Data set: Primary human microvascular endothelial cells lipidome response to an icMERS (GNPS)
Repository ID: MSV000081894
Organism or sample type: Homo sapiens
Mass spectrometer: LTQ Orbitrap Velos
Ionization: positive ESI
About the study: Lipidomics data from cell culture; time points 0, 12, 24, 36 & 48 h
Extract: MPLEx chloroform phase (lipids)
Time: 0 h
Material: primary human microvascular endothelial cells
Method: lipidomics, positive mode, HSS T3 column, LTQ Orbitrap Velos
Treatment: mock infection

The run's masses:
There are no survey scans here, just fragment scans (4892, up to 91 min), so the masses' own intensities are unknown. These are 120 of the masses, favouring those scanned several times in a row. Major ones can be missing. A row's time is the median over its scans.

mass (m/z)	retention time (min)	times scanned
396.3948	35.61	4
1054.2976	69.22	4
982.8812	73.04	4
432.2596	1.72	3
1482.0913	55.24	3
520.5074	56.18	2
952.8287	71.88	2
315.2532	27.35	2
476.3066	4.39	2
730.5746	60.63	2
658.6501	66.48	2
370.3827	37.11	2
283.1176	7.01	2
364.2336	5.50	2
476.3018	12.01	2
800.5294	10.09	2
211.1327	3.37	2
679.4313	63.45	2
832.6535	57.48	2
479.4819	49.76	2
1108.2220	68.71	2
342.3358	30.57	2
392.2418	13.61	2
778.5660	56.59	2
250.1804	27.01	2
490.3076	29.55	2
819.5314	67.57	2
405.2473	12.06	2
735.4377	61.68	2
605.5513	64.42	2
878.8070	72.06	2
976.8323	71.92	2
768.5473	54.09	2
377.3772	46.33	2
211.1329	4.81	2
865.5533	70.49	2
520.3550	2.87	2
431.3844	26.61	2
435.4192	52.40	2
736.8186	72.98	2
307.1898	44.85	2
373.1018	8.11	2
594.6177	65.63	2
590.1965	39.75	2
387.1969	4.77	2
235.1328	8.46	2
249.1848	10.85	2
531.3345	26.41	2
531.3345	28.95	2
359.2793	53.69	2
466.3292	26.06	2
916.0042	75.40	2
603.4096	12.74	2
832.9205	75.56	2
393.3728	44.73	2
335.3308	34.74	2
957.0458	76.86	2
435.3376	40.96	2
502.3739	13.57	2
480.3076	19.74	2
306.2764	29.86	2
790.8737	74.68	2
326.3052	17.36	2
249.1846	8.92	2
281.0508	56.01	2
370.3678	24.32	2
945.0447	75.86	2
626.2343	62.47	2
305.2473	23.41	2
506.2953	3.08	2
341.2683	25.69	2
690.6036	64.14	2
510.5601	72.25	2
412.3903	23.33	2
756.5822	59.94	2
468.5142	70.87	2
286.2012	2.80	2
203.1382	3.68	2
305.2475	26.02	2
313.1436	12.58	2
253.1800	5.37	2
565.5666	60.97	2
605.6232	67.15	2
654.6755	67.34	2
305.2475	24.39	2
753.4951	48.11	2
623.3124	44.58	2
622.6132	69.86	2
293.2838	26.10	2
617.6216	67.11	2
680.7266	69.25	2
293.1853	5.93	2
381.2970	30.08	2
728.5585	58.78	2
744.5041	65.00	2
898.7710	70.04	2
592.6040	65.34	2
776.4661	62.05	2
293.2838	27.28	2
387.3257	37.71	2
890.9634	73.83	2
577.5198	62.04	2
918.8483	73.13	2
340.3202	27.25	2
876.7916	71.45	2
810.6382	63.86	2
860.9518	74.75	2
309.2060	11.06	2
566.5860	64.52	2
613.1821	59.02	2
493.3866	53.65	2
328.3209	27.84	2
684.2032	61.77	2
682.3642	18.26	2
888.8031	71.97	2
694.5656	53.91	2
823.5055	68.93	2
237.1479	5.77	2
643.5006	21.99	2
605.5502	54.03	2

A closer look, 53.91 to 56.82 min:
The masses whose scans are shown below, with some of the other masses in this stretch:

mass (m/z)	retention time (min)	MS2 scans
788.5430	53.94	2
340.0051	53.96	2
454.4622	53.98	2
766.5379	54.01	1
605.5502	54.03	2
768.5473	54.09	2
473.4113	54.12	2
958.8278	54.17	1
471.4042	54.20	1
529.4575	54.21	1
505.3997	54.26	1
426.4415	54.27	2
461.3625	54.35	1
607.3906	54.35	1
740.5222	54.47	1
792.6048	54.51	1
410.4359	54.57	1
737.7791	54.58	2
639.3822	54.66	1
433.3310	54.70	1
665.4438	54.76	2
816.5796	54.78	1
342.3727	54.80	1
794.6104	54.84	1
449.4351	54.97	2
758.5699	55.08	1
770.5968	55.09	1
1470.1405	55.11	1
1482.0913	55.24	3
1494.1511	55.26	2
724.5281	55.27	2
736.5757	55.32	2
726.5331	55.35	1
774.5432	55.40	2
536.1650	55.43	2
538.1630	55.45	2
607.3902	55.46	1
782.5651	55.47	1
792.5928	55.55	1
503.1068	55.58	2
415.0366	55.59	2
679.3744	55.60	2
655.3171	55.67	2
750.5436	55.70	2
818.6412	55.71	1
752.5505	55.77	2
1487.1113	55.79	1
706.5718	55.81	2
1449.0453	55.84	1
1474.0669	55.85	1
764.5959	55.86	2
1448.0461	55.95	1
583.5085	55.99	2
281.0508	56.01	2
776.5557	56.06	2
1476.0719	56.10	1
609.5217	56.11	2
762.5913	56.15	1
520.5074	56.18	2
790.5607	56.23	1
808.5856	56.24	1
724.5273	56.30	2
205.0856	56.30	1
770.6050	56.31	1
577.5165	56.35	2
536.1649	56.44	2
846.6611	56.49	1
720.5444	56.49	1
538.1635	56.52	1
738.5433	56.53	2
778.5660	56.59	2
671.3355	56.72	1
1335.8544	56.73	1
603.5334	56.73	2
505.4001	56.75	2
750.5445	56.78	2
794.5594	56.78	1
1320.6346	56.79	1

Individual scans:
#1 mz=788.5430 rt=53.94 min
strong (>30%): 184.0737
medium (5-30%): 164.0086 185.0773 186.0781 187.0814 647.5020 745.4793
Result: Likely the lipid PS 36:2 (C42H78NO10P, [M+H]+). Estimated probability 0.89.
Annotated peaks:
  184.0737: C5H15NO4P+
  647.5020: C36H72O7P+ loss of C6H7NO3

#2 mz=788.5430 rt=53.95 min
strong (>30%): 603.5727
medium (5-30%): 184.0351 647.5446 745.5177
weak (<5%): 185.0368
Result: Tentative composition C42H79NO10P+. Estimated probability 0.75. Class: Glycerophospholipids.
Annotated peaks:
  603.5727: C40H75O3+ loss of C2H4NO7P

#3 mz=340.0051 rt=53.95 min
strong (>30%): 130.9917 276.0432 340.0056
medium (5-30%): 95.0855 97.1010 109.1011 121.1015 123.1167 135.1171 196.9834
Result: Tentative composition C14H11ClNO5S+. This scan alone may not settle the call.

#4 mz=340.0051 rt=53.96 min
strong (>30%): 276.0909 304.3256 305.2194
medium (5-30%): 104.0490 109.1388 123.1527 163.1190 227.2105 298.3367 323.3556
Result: Tentative composition C14H11ClNO5S+. This scan alone may not settle the call. Some main peaks are unassigned, so the spectrum may be mixed.

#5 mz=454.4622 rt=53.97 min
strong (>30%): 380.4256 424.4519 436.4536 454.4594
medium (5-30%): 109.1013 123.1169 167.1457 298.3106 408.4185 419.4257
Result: Neutral losses: CH2O to 424.4519, H2O + NH3 to 419.4257. By mass alone: 123.1169 C9H15+, 109.1013 C8H13+. No confident formula. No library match.

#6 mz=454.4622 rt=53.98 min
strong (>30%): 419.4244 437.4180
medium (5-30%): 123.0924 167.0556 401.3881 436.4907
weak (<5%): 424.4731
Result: Tentatively the lipid FA 29:1 (C29H56O2, [M+NH4]+). Estimated probability 0.63.
Annotated peaks:
  419.4244: C29H55O+ loss of H2O + NH3

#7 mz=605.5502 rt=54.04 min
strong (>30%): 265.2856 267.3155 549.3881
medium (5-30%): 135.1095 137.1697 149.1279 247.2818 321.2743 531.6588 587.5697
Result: Tentative composition C39H73O4+. Some main peaks are unassigned, so the spectrum may be mixed.

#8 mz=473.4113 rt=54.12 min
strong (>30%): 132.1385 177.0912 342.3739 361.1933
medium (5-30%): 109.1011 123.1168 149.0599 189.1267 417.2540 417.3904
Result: By mass alone: 132.1385 C7H18NO+, 123.1168 C9H15+, 109.1011 C8H13+. No confident formula. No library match.

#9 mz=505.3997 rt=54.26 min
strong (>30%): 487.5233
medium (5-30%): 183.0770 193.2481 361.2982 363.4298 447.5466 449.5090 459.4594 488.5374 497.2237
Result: Tentative composition C30H53N2O4+. This scan alone may not settle the call. Some main peaks are unassigned, so the spectrum may be mixed.

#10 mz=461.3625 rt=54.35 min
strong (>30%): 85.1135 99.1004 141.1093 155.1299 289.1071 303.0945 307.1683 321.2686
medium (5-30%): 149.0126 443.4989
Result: Ion formula C29H49O4+; adduct and structure open. This scan alone may not settle the call. Some main peaks are unassigned, so the spectrum may be mixed.

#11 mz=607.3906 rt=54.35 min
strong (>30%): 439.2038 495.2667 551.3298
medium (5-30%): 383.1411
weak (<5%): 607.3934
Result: C38H56O4P+; most likely C38H55O4P as [M+H]+. No structure assigned. Estimated probability 0.88. Class: Organic phosphoric acids and derivatives.
Annotated peaks:
  383.1411: C22H24O4P+
  439.2038: C26H32O4P+ loss of C12H24
  495.2667: C30H40O4P+ loss of C8H16
  551.3298: C34H48O4P+ loss of C4H8
  607.3934: precursor
Possible structures for C38H55O4P [M+H]+ (probability):
  CC(C)(C)c1ccc(OP(=O)(Oc2ccc(C(C)(C)C)cc2C(C)(C)C)Oc2ccc(C(C)(C)C)cc2C(C)(C)C)cc1 (in silico), p=16%
  (2-tert-butylphenyl) bis(2,4-ditert-butylphenyl) phosphate, CC(C)(C)c1ccc(OP(=O)(Oc2ccccc2C(C)(C)C)Oc2ccc(C(C)(C)C)cc2C(C)(C)C)c(C(C)(C)C)c1, p=4%
  not listed, p=80%

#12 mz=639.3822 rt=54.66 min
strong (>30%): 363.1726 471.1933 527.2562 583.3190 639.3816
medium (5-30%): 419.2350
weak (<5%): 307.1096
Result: Neutral losses: C4H8 to 583.3190. Formula candidates: C38H56O6P+, score 0.16. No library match.

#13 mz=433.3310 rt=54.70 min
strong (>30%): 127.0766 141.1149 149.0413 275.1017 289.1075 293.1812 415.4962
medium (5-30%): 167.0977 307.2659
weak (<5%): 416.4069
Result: Ion formula C27H45O4+; adduct and structure open. This scan alone may not settle the call. Some main peaks are unassigned, so the spectrum may be mixed.

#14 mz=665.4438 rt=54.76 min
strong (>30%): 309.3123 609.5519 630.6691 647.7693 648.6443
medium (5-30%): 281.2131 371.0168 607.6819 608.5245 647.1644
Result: Tentative composition C39H58FN4O4+. This scan alone may not settle the call. Some main peaks are unassigned, so the spectrum may be mixed.

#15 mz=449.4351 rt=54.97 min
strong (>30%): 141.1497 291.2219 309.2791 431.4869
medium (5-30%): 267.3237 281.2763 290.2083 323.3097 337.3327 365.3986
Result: No confident formula. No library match.

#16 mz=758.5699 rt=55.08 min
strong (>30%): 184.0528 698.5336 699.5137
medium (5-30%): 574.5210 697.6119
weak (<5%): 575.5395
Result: Tentative composition C42H81NO8P+. This scan alone may not settle the call.

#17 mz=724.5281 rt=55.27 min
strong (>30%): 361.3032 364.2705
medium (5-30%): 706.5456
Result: Tentative composition C41H75NO7P+.

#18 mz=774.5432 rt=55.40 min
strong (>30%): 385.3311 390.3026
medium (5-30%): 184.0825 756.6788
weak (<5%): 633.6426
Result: Ion formula C45H77NO7P+; adduct and structure open. This scan alone may not settle the call.

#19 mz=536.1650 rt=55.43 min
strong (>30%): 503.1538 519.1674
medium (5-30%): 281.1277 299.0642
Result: Reads as siloxane background ion. This scan alone may not settle the call. Estimated probability 0.93.

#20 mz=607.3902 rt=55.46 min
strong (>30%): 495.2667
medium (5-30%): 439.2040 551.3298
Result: C38H56O4P+; most likely C38H55O4P as [M+H]+. No structure assigned. Estimated probability 0.88. Class: Organic phosphoric acids and derivatives.
Annotated peaks:
  439.2040: C26H32O4P+ loss of C12H24
  495.2667: C30H40O4P+ loss of C8H16
  551.3298: C34H48O4P+ loss of C4H8
Possible structures for C38H55O4P [M+H]+ (probability):
  CC(C)(C)c1ccc(OP(=O)(Oc2ccc(C(C)(C)C)cc2C(C)(C)C)Oc2ccc(C(C)(C)C)cc2C(C)(C)C)cc1 (in silico), p=16%
  (2-tert-butylphenyl) bis(2,4-ditert-butylphenyl) phosphate, CC(C)(C)c1ccc(OP(=O)(Oc2ccccc2C(C)(C)C)Oc2ccc(C(C)(C)C)cc2C(C)(C)C)c(C(C)(C)C)c1, p=4%
  not listed, p=80%

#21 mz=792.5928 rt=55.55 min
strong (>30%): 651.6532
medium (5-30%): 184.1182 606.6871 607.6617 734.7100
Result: Tentative composition C46H83NO7P+. This scan alone may not settle the call. Some main peaks are unassigned, so the spectrum may be mixed.

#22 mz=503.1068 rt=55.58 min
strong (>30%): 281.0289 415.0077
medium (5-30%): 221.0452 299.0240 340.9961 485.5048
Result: Reads as siloxane background ion. This scan alone may not settle the call. Estimated probability 0.93.

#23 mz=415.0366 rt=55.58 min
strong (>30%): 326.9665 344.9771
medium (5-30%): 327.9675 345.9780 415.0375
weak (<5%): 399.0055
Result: Reads as inorganic or metal-containing ion. Estimated probability 0.80.

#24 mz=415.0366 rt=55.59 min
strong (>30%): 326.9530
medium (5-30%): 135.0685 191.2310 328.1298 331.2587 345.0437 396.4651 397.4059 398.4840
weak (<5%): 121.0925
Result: Reads as inorganic or metal-containing ion. This scan alone may not settle the call. Estimated probability 0.78.

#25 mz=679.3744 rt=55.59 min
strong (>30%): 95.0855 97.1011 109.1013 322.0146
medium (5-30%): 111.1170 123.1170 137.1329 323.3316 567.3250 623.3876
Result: By mass alone: 137.1329 C10H17+, 123.1170 C9H15+, 111.1170 C8H15+, 109.1013 C8H13+, 97.1011 C7H13+, 95.0855 C7H11+. Formula candidates: C42H51N2O6+, score 0.14. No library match.

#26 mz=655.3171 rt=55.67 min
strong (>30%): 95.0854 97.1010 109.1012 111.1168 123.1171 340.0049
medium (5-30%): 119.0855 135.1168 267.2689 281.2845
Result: By mass alone: 135.1168 C10H15+, 123.1171 C9H15+, 119.0855 C9H11+, 111.1168 C8H15+, 109.1012 C8H13+, 97.1010 C7H13+, 95.0854 C7H11+. No confident formula. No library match.

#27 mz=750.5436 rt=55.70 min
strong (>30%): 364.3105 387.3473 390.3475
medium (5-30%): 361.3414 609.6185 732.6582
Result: Tentative composition C43H77NO7P+.

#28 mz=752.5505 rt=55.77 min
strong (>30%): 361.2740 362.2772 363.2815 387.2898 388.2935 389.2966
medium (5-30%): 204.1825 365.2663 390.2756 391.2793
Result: Tentative composition C43H77NO7P+. Estimated probability 0.89. Class: Glycerophospholipids. What was isolated is the M+2 isotope of that ion.

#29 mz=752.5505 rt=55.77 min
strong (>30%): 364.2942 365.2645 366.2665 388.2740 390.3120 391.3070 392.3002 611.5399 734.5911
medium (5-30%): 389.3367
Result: Tentative composition C43H77NO7P+. What was isolated is the M+2 isotope of that ion.

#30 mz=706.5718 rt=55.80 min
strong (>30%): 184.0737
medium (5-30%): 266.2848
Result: Likely the lipid PC O-31:0 (C39H80NO7P, [M+H]+). Estimated probability 0.72.
Annotated peaks:
  184.0737: C5H15NO4P+
  266.2848: C18H36N+

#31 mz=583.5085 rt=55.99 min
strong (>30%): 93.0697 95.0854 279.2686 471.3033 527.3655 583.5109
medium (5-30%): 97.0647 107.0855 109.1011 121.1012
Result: By mass alone: 121.1012 C9H13+, 109.1011 C8H13+, 107.0855 C8H11+, 97.0647 C6H9O+, 95.0854 C7H11+, 93.0697 C7H9+. No confident formula. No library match.

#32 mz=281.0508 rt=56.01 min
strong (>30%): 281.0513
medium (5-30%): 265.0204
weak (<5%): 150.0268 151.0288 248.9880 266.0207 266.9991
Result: Tentative composition C13H14ClN2OS+. This scan alone may not settle the call. Estimated probability 0.70.
Annotated peaks:
  265.0204: C12H10ClN2OS+ loss of CH4
  281.0513: precursor

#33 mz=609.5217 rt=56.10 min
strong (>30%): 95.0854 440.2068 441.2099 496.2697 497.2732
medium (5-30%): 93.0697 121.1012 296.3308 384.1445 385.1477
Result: By mass alone: 121.1012 C9H13+, 95.0854 C7H11+, 93.0697 C7H9+. No confident formula. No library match.

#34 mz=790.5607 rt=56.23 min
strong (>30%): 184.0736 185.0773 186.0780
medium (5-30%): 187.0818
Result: C42H81NO10P+; most likely C42H80NO10P as [M+H]+. No structure assigned. Estimated probability 0.84. Class: Glycerophospholipids. This scan alone may not settle the call.
Annotated peaks:
  184.0736: C5H15NO4P+

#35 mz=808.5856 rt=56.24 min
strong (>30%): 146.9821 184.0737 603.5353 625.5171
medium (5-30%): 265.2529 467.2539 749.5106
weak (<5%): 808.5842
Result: Tentatively the lipid PC 36:2 (C44H84NO8P, [M+Na]+). This scan alone may not settle the call. Estimated probability 0.59.
Annotated peaks:
  146.9821: C2H5NaO4P+
  265.2529: C18H33O+
  467.2539: C23H41NaO6P+
  749.5106: C41H75NaO8P+ loss of C3H9N
  808.5842: precursor

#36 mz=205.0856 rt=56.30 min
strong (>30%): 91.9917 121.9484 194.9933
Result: Tentative composition C12H13O3+. This scan alone may not settle the call.

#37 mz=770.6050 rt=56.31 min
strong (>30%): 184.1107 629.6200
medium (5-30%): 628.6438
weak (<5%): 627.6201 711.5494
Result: Tentative composition C44H85NO7P+. Estimated probability 0.82. Class: Glycerophospholipids.
Annotated peaks:
  184.1107: C6H19NO3P+

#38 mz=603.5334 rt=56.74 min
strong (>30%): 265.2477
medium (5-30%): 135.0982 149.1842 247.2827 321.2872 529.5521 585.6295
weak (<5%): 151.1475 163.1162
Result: Ion formula C39H71O4+; adduct and structure open. This scan alone may not settle the call. Some main peaks are unassigned, so the spectrum may be mixed.

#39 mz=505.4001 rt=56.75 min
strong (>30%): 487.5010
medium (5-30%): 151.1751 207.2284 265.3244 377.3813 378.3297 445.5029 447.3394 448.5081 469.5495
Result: Tentative composition C30H53N2O4+. This scan alone may not settle the call. Some main peaks are unassigned, so the spectrum may be mixed.

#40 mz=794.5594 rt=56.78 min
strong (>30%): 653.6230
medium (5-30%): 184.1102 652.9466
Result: Tentative composition C45H79NO8P+. What was isolated is the M+2 isotope of that ion.

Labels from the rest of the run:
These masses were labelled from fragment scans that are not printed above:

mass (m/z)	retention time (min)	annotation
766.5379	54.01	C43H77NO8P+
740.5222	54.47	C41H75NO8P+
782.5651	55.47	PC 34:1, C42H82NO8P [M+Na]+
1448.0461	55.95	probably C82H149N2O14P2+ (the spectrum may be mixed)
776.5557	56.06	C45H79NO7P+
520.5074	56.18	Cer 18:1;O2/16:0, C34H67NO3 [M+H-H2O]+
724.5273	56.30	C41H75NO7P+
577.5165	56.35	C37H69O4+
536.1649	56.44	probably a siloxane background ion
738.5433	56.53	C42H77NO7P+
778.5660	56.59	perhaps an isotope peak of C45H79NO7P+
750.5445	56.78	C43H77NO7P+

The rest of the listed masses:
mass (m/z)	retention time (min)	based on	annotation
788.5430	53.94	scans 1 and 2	likely PS 36:2, C42H78NO10P [M+H]+
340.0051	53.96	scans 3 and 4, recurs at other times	tentatively C14H11ClNO5S+ (perhaps background, or a peak's tail)
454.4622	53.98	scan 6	tentatively FA 29:1, C29H56O2 [M+NH4]+
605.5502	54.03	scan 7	tentatively C39H73O4+ (the spectrum may be mixed)
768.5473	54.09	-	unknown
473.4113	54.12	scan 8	unknown
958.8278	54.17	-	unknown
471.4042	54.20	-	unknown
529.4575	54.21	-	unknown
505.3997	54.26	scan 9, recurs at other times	tentatively C30H53N2O4+ (the spectrum may be mixed) (perhaps background, or a peak's tail)
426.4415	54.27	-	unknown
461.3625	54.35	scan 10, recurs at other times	probably C29H49O4+ (the spectrum may be mixed) (perhaps background, or a peak's tail)
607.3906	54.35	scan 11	probably C38H55O4P [M+H]+
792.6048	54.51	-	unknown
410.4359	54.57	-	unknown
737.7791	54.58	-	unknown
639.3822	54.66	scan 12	unknown
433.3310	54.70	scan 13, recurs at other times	probably C27H45O4+ (the spectrum may be mixed) (perhaps background, or a peak's tail)
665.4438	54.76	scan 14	tentatively C39H58FN4O4+ (the spectrum may be mixed)
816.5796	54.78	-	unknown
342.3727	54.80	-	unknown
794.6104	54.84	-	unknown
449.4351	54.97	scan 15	unknown
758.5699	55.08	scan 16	tentatively C42H81NO8P+
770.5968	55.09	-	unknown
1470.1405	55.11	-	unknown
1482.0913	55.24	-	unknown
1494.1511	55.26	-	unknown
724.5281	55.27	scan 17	tentatively C41H75NO7P+
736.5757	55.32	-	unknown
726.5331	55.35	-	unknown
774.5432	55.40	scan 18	probably C45H77NO7P+
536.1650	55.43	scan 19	probably a siloxane background ion
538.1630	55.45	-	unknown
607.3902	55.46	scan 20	probably C38H55O4P [M+H]+
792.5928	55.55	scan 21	tentatively C46H83NO7P+ (the spectrum may be mixed)
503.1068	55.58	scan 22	probably a siloxane background ion
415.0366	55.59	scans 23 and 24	probably an inorganic or metal-containing ion
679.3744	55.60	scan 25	unknown
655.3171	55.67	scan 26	unknown
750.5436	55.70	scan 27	tentatively C43H77NO7P+
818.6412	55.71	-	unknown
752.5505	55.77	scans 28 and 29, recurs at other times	perhaps an isotope peak of C43H77NO7P+ (perhaps background, or a peak's tail)
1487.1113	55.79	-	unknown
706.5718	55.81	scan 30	likely PC O-31:0, C39H80NO7P [M+H]+
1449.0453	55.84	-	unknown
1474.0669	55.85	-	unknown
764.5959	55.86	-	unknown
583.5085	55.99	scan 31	unknown
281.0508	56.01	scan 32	tentatively C13H14ClN2OS+
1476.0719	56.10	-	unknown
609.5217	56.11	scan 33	unknown
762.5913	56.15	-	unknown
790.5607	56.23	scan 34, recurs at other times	probably C42H80NO10P [M+H]+ (perhaps background, or a peak's tail)
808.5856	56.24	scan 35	tentatively PC 36:2, C44H84NO8P [M+Na]+
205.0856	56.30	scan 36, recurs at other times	tentatively C12H13O3+ (perhaps background, or a peak's tail)
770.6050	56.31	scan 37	tentatively C44H85NO7P+
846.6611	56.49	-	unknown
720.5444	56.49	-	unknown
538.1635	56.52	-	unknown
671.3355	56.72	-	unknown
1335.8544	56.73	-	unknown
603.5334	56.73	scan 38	probably C39H71O4+ (the spectrum may be mixed)
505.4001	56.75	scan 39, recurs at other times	tentatively C30H53N2O4+ (the spectrum may be mixed) (perhaps background, or a peak's tail)
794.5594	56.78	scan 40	perhaps an isotope peak of C45H79NO8P+
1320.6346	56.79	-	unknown